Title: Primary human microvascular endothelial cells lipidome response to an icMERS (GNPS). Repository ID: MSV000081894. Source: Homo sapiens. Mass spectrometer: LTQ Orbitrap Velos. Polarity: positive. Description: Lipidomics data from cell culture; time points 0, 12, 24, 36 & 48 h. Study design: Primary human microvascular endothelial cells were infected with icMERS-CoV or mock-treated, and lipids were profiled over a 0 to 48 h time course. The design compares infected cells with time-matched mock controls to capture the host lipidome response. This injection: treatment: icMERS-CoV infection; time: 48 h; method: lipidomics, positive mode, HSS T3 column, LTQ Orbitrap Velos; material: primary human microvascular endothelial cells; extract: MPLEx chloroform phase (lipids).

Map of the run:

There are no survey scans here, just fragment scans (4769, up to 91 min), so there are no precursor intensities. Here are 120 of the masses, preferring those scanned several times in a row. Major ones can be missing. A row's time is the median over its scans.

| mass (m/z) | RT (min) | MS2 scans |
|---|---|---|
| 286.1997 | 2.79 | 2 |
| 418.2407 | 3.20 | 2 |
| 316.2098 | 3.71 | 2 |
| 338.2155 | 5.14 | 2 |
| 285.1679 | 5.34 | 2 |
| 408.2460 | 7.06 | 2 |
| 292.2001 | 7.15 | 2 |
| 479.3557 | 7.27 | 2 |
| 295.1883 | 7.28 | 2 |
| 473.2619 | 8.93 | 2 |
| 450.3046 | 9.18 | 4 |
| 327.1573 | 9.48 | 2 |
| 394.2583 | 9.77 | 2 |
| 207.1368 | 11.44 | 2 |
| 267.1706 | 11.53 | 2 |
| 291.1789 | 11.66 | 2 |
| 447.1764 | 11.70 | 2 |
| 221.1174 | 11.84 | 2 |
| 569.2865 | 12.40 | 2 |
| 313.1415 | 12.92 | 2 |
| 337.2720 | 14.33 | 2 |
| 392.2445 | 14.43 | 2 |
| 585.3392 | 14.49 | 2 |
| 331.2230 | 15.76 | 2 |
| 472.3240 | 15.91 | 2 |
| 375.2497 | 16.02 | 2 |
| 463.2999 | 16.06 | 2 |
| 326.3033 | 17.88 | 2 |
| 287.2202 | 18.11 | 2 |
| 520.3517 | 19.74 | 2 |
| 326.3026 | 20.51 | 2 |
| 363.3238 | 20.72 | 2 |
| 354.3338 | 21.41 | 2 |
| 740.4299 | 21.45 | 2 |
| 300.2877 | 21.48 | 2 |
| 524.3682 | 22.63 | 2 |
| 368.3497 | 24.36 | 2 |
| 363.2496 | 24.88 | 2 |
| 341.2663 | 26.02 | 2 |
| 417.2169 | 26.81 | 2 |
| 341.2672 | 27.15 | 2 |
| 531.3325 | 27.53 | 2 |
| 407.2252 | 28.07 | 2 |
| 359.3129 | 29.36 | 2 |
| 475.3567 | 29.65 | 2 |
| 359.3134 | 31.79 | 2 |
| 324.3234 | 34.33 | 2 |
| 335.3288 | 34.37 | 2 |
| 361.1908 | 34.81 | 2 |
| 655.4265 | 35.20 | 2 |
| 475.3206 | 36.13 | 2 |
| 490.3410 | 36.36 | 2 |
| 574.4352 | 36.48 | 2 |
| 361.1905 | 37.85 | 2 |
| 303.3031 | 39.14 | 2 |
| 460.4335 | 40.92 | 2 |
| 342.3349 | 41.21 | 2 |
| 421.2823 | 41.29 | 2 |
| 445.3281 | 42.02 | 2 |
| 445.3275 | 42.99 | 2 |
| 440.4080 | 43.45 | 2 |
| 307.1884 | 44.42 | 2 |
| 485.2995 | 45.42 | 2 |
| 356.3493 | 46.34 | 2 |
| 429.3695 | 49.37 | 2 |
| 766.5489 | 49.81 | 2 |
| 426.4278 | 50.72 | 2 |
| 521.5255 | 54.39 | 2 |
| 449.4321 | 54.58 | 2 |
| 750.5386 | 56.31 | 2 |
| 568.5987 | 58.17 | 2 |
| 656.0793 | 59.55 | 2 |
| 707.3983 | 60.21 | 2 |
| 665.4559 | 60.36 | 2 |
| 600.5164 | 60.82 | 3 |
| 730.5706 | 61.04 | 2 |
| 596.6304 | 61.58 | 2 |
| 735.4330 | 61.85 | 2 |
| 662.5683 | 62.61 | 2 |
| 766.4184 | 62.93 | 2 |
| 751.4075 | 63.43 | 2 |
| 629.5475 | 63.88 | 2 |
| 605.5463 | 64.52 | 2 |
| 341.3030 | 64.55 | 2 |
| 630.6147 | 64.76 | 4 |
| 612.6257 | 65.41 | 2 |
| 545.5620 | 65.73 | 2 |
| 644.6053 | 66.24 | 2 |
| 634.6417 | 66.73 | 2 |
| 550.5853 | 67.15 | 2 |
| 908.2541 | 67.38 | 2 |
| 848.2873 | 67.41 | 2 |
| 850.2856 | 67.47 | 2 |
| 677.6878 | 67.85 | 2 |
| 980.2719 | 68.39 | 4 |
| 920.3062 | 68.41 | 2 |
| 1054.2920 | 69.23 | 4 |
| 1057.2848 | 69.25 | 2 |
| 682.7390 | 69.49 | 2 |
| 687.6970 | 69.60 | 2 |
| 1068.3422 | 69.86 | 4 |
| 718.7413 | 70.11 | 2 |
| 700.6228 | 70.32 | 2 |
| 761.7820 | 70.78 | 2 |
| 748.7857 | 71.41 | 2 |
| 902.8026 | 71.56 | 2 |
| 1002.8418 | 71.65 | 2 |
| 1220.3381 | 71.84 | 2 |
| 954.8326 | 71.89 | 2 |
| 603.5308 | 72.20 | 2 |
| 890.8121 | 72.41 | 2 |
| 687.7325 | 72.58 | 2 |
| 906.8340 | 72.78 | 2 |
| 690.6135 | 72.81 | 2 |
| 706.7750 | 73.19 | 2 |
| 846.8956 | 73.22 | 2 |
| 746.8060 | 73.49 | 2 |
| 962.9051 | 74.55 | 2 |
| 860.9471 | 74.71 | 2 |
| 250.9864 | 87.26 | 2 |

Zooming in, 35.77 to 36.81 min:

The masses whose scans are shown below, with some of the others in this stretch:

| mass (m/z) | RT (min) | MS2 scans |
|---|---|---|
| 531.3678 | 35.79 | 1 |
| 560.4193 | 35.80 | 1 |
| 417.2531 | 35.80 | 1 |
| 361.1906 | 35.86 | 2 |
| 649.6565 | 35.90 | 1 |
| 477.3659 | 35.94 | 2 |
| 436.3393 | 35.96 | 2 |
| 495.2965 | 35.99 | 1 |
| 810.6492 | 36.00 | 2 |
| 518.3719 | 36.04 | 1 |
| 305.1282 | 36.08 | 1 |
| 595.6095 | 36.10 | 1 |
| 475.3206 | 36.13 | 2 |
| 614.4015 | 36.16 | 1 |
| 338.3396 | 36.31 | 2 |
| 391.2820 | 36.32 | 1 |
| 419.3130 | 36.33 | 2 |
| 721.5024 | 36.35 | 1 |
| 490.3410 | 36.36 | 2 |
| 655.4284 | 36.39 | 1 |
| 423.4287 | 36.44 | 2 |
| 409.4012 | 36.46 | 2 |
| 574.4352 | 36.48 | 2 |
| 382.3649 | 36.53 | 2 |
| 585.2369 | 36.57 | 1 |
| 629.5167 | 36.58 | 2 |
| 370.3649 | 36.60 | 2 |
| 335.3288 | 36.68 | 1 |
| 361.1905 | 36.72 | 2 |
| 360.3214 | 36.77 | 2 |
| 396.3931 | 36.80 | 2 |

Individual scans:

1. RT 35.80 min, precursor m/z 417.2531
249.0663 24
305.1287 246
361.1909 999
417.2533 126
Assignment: Ion C25H38O3P+, likely [M+H]+ of C25H37O3P; structure open. Likely class: Benzene and substituted derivatives.
Possible structures for C25H37O3P [M+H]+ (probability): 8% CC(C)(C)c1ccc(OP(C)(=O)Oc2ccc(C(C)(C)C)cc2C(C)(C)C)cc1 (in silico); 5% Cc1ccc(OP(O)Oc2ccc(C(C)(C)C)cc2C(C)(C)C)c(C(C)(C)C)c1; 4% Cc1cc(C(C)(C)C)ccc1OP(O)Oc1ccc(C(C)(C)C)cc1C(C)(C)C; 83% other
Peak assignments: 305.1287: C17H22O3P+ loss of C8H16; 361.1909: C21H30O3P+ loss of C4H8; 417.2533: C25H38O3P+ (precursor)

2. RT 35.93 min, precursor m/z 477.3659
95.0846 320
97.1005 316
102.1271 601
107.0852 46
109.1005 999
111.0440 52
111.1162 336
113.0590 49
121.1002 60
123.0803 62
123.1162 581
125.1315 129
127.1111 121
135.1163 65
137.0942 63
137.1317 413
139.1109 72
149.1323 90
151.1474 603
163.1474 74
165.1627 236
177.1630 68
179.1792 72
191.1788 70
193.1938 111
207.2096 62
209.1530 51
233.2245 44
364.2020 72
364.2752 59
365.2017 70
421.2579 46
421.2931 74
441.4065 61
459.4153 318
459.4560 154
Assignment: Tentative composition C28H49N2O4+. This ion alone may not settle the call.
Peak assignments: 95.0846: C7H11+; 97.1005: C7H13+; 102.1271: C6H16N+; 107.0852: C8H11+; 109.1005: C8H13+; 111.0440: C6H7O2+; 111.1162: C8H15+; 113.0590: C6H9O2+; 121.1002: C9H13+; 123.0803: C8H11O+; 123.1162: C9H15+; 125.1315: C9H17+; 127.1111: C8H15O+; 135.1163: C10H15+; 137.1317: C10H17+; 139.1109: C9H15O+; 149.1323: C11H17+; 151.1474: C11H19+; 163.1474: C12H19+; 165.1627: C12H21+; 177.1630: C13H21+; 179.1792: C13H23+; 191.1788: C14H23+; 193.1938: C14H25+; 207.2096: C15H27+; 209.1530: C13H21O2+; 233.2245: C17H29+

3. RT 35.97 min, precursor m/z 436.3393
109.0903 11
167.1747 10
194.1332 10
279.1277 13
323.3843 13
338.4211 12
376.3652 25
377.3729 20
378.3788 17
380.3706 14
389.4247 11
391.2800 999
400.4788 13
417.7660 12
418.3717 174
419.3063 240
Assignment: Tentative composition C26H46NO4+. This scan alone may not settle the call. Some main peaks are unassigned, so the spectrum may be mixed.

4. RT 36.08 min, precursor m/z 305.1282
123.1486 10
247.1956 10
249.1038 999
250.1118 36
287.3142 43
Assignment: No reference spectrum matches. Candidate ion formulas, none certain: C18H22ClO2+, score 0.18.

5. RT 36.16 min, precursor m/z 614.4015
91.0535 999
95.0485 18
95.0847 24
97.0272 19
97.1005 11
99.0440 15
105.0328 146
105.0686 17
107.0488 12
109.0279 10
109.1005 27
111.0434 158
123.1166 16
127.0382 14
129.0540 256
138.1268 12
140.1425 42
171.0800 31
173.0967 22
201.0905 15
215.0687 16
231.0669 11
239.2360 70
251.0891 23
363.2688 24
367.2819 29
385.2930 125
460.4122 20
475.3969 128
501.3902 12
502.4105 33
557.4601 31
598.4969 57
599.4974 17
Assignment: Ion C36H56NO7+, likely [M+NH4]+ of C36H52O7; structure open.
Possible structures for C36H52O7 [M+NH4]+ (probability): 18% CCCCCCCCCCCCCCCC(=O)OCC(O)C1OC(c2ccccc2)OC2COC(c3ccccc3)OC21; 10% CC(C)CCCCCCCCCCCCC(=O)OCC(O)C1OC(c2ccccc2)OC2COC(c3ccccc3)OC21; 72% other
Peak assignments: 91.0535: C7H7+; 105.0328: C7H5O+; 111.0434: C6H7O2+; 129.0540: C6H9O3+; 239.2360: C16H31O+; 385.2930: C22H41O5+

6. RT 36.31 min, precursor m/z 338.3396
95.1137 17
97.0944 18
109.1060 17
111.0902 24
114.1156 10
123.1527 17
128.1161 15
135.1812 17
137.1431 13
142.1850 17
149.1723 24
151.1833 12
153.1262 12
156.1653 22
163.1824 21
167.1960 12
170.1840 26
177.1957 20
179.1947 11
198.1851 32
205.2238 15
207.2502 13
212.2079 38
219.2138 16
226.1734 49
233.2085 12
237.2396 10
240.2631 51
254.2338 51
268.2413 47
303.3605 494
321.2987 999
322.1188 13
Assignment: Composition C22H44NO+; not identified further. This scan alone may not settle the call. Some main peaks are unassigned, so the spectrum may be mixed.

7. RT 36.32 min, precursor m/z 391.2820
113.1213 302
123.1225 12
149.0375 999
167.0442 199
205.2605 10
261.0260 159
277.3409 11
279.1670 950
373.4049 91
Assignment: Reads as siloxane background ion.

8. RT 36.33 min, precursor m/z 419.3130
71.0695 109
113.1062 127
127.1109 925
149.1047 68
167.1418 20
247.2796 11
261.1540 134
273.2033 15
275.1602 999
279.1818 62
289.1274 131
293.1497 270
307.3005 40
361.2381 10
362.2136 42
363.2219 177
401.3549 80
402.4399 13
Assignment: Tentative composition C26H43O4+. Some main peaks are unassigned, so the spectrum may be mixed.

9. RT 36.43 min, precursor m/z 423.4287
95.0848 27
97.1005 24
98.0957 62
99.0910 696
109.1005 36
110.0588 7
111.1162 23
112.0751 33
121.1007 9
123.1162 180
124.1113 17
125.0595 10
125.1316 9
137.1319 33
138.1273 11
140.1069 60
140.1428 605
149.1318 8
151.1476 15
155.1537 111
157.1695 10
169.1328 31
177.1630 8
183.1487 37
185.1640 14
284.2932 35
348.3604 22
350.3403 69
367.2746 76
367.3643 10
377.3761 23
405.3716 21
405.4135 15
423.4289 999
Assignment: Tentatively N-(2,2,6,6-tetramethylpiperidin-4-yl)octadecanamide, CCCCCCCCCCCCCCCCCC(=O)NC1CC(C)(C)NC(C)(C)C1 or a related isomer (C27H54N2O, [M+H]+).
Peak assignments: 98.0957: C6H12N+; 99.0910: C5H11N2+; 109.1005: C8H13+; 112.0751: C6H10NO+; 123.1162: C9H15+; 137.1319: C10H17+; 140.1069: C8H14NO+; 140.1428: C9H18N+; 155.1537: C9H19N2+; 169.1328: C9H17N2O+; 183.1487: C10H19N2O+; 284.2932: C18H38NO+ loss of C9H17N; 350.3403: C23H44NO+ loss of C4H11N; 423.4289: C27H55N2O+ (precursor)

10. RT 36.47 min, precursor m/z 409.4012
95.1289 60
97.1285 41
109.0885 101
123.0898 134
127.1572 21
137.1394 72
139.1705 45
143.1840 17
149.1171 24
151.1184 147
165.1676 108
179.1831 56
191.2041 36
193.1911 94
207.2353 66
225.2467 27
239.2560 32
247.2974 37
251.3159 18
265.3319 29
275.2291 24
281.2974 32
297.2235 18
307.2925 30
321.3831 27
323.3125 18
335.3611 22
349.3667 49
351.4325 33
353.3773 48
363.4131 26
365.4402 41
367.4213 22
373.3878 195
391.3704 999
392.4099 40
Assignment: Composition C27H53O2+; not identified further. This scan alone may not settle the call. Some main peaks are unassigned, so the spectrum may be mixed.

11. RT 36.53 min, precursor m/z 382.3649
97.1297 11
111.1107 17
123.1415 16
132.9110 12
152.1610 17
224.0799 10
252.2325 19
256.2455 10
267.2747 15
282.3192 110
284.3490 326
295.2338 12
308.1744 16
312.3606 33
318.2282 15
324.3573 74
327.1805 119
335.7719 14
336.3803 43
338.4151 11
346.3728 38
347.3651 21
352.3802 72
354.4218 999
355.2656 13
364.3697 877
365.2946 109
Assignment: Composition C24H48NO2+; not identified further. This scan alone may not settle the call. Some main peaks are unassigned, so the spectrum may be mixed.

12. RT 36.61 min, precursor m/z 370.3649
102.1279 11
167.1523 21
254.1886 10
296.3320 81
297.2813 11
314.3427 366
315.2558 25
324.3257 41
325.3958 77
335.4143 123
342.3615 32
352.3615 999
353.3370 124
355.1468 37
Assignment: Tentative composition C23H48NO2+.

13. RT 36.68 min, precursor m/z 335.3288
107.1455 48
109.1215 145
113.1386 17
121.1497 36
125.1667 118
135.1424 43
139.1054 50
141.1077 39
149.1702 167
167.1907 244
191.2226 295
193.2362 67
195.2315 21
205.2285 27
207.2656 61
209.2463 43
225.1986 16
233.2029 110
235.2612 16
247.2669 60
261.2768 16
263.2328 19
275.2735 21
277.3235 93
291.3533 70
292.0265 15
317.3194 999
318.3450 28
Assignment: Tentative composition C23H43O+.

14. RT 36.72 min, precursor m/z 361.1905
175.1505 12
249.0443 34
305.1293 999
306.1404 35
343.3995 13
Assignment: Tentative composition C21H30O3P+. Likely class: Benzene and substituted derivatives. This scan alone may not settle the call.
Possible structures for C21H29O3P [M+H]+ (probability): 12% CC(C)(C)c1ccc(OP(C)(=O)Oc2ccc(C(C)(C)C)cc2)cc1; 88% other
Peak assignments: 305.1293: C17H22O3P+ loss of C4H8

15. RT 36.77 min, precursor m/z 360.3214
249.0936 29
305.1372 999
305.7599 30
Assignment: Composition C22H43NNaO+; not identified further. This ion alone may not settle the call. Some main peaks are unassigned, so the spectrum may be mixed.

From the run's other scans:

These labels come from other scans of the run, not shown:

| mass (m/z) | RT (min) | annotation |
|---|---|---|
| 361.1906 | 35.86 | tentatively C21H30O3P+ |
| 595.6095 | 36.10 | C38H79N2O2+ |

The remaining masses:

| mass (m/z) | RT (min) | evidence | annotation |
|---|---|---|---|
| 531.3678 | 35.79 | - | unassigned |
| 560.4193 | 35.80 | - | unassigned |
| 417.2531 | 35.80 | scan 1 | probably C25H37O3P [M+H]+ |
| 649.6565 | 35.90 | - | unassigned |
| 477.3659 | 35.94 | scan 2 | tentatively C28H49N2O4+ |
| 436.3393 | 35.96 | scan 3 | tentatively C26H46NO4+ (the spectrum may be mixed) |
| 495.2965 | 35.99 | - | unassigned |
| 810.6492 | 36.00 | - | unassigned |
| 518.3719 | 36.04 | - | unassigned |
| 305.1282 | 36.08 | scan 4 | unassigned |
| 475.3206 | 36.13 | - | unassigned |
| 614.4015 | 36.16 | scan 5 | probably C36H52O7 [M+NH4]+ |
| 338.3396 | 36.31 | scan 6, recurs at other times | probably C22H44NO+ (the spectrum may be mixed) (perhaps background, or a peak's tail) |
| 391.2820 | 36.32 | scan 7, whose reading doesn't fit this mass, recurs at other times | unassigned (perhaps background, or a peak's tail) |
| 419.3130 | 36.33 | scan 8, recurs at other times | tentatively C26H43O4+ (the spectrum may be mixed) (perhaps background, or a peak's tail) |
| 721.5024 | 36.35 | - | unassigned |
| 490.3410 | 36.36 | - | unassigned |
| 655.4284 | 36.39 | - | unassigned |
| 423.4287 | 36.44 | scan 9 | tentatively N-(2,2,6,6-tetramethylpiperidin-4-yl)octadecanamide or an isomer, C27H54N2O [M+H]+, usually a lab contaminant |
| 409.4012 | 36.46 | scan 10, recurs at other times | probably C27H53O2+ (the spectrum may be mixed) (perhaps background, or a peak's tail) |
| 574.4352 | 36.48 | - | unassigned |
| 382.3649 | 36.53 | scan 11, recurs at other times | probably C24H48NO2+ (the spectrum may be mixed) (perhaps background, or a peak's tail) |
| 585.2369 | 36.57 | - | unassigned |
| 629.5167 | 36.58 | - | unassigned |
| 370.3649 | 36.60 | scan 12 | tentatively C23H48NO2+ |
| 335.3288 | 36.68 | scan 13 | tentatively C23H43O+ |
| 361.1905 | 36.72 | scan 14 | tentatively C21H30O3P+ |
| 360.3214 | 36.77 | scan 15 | probably C22H43NNaO+ (the spectrum may be mixed) |
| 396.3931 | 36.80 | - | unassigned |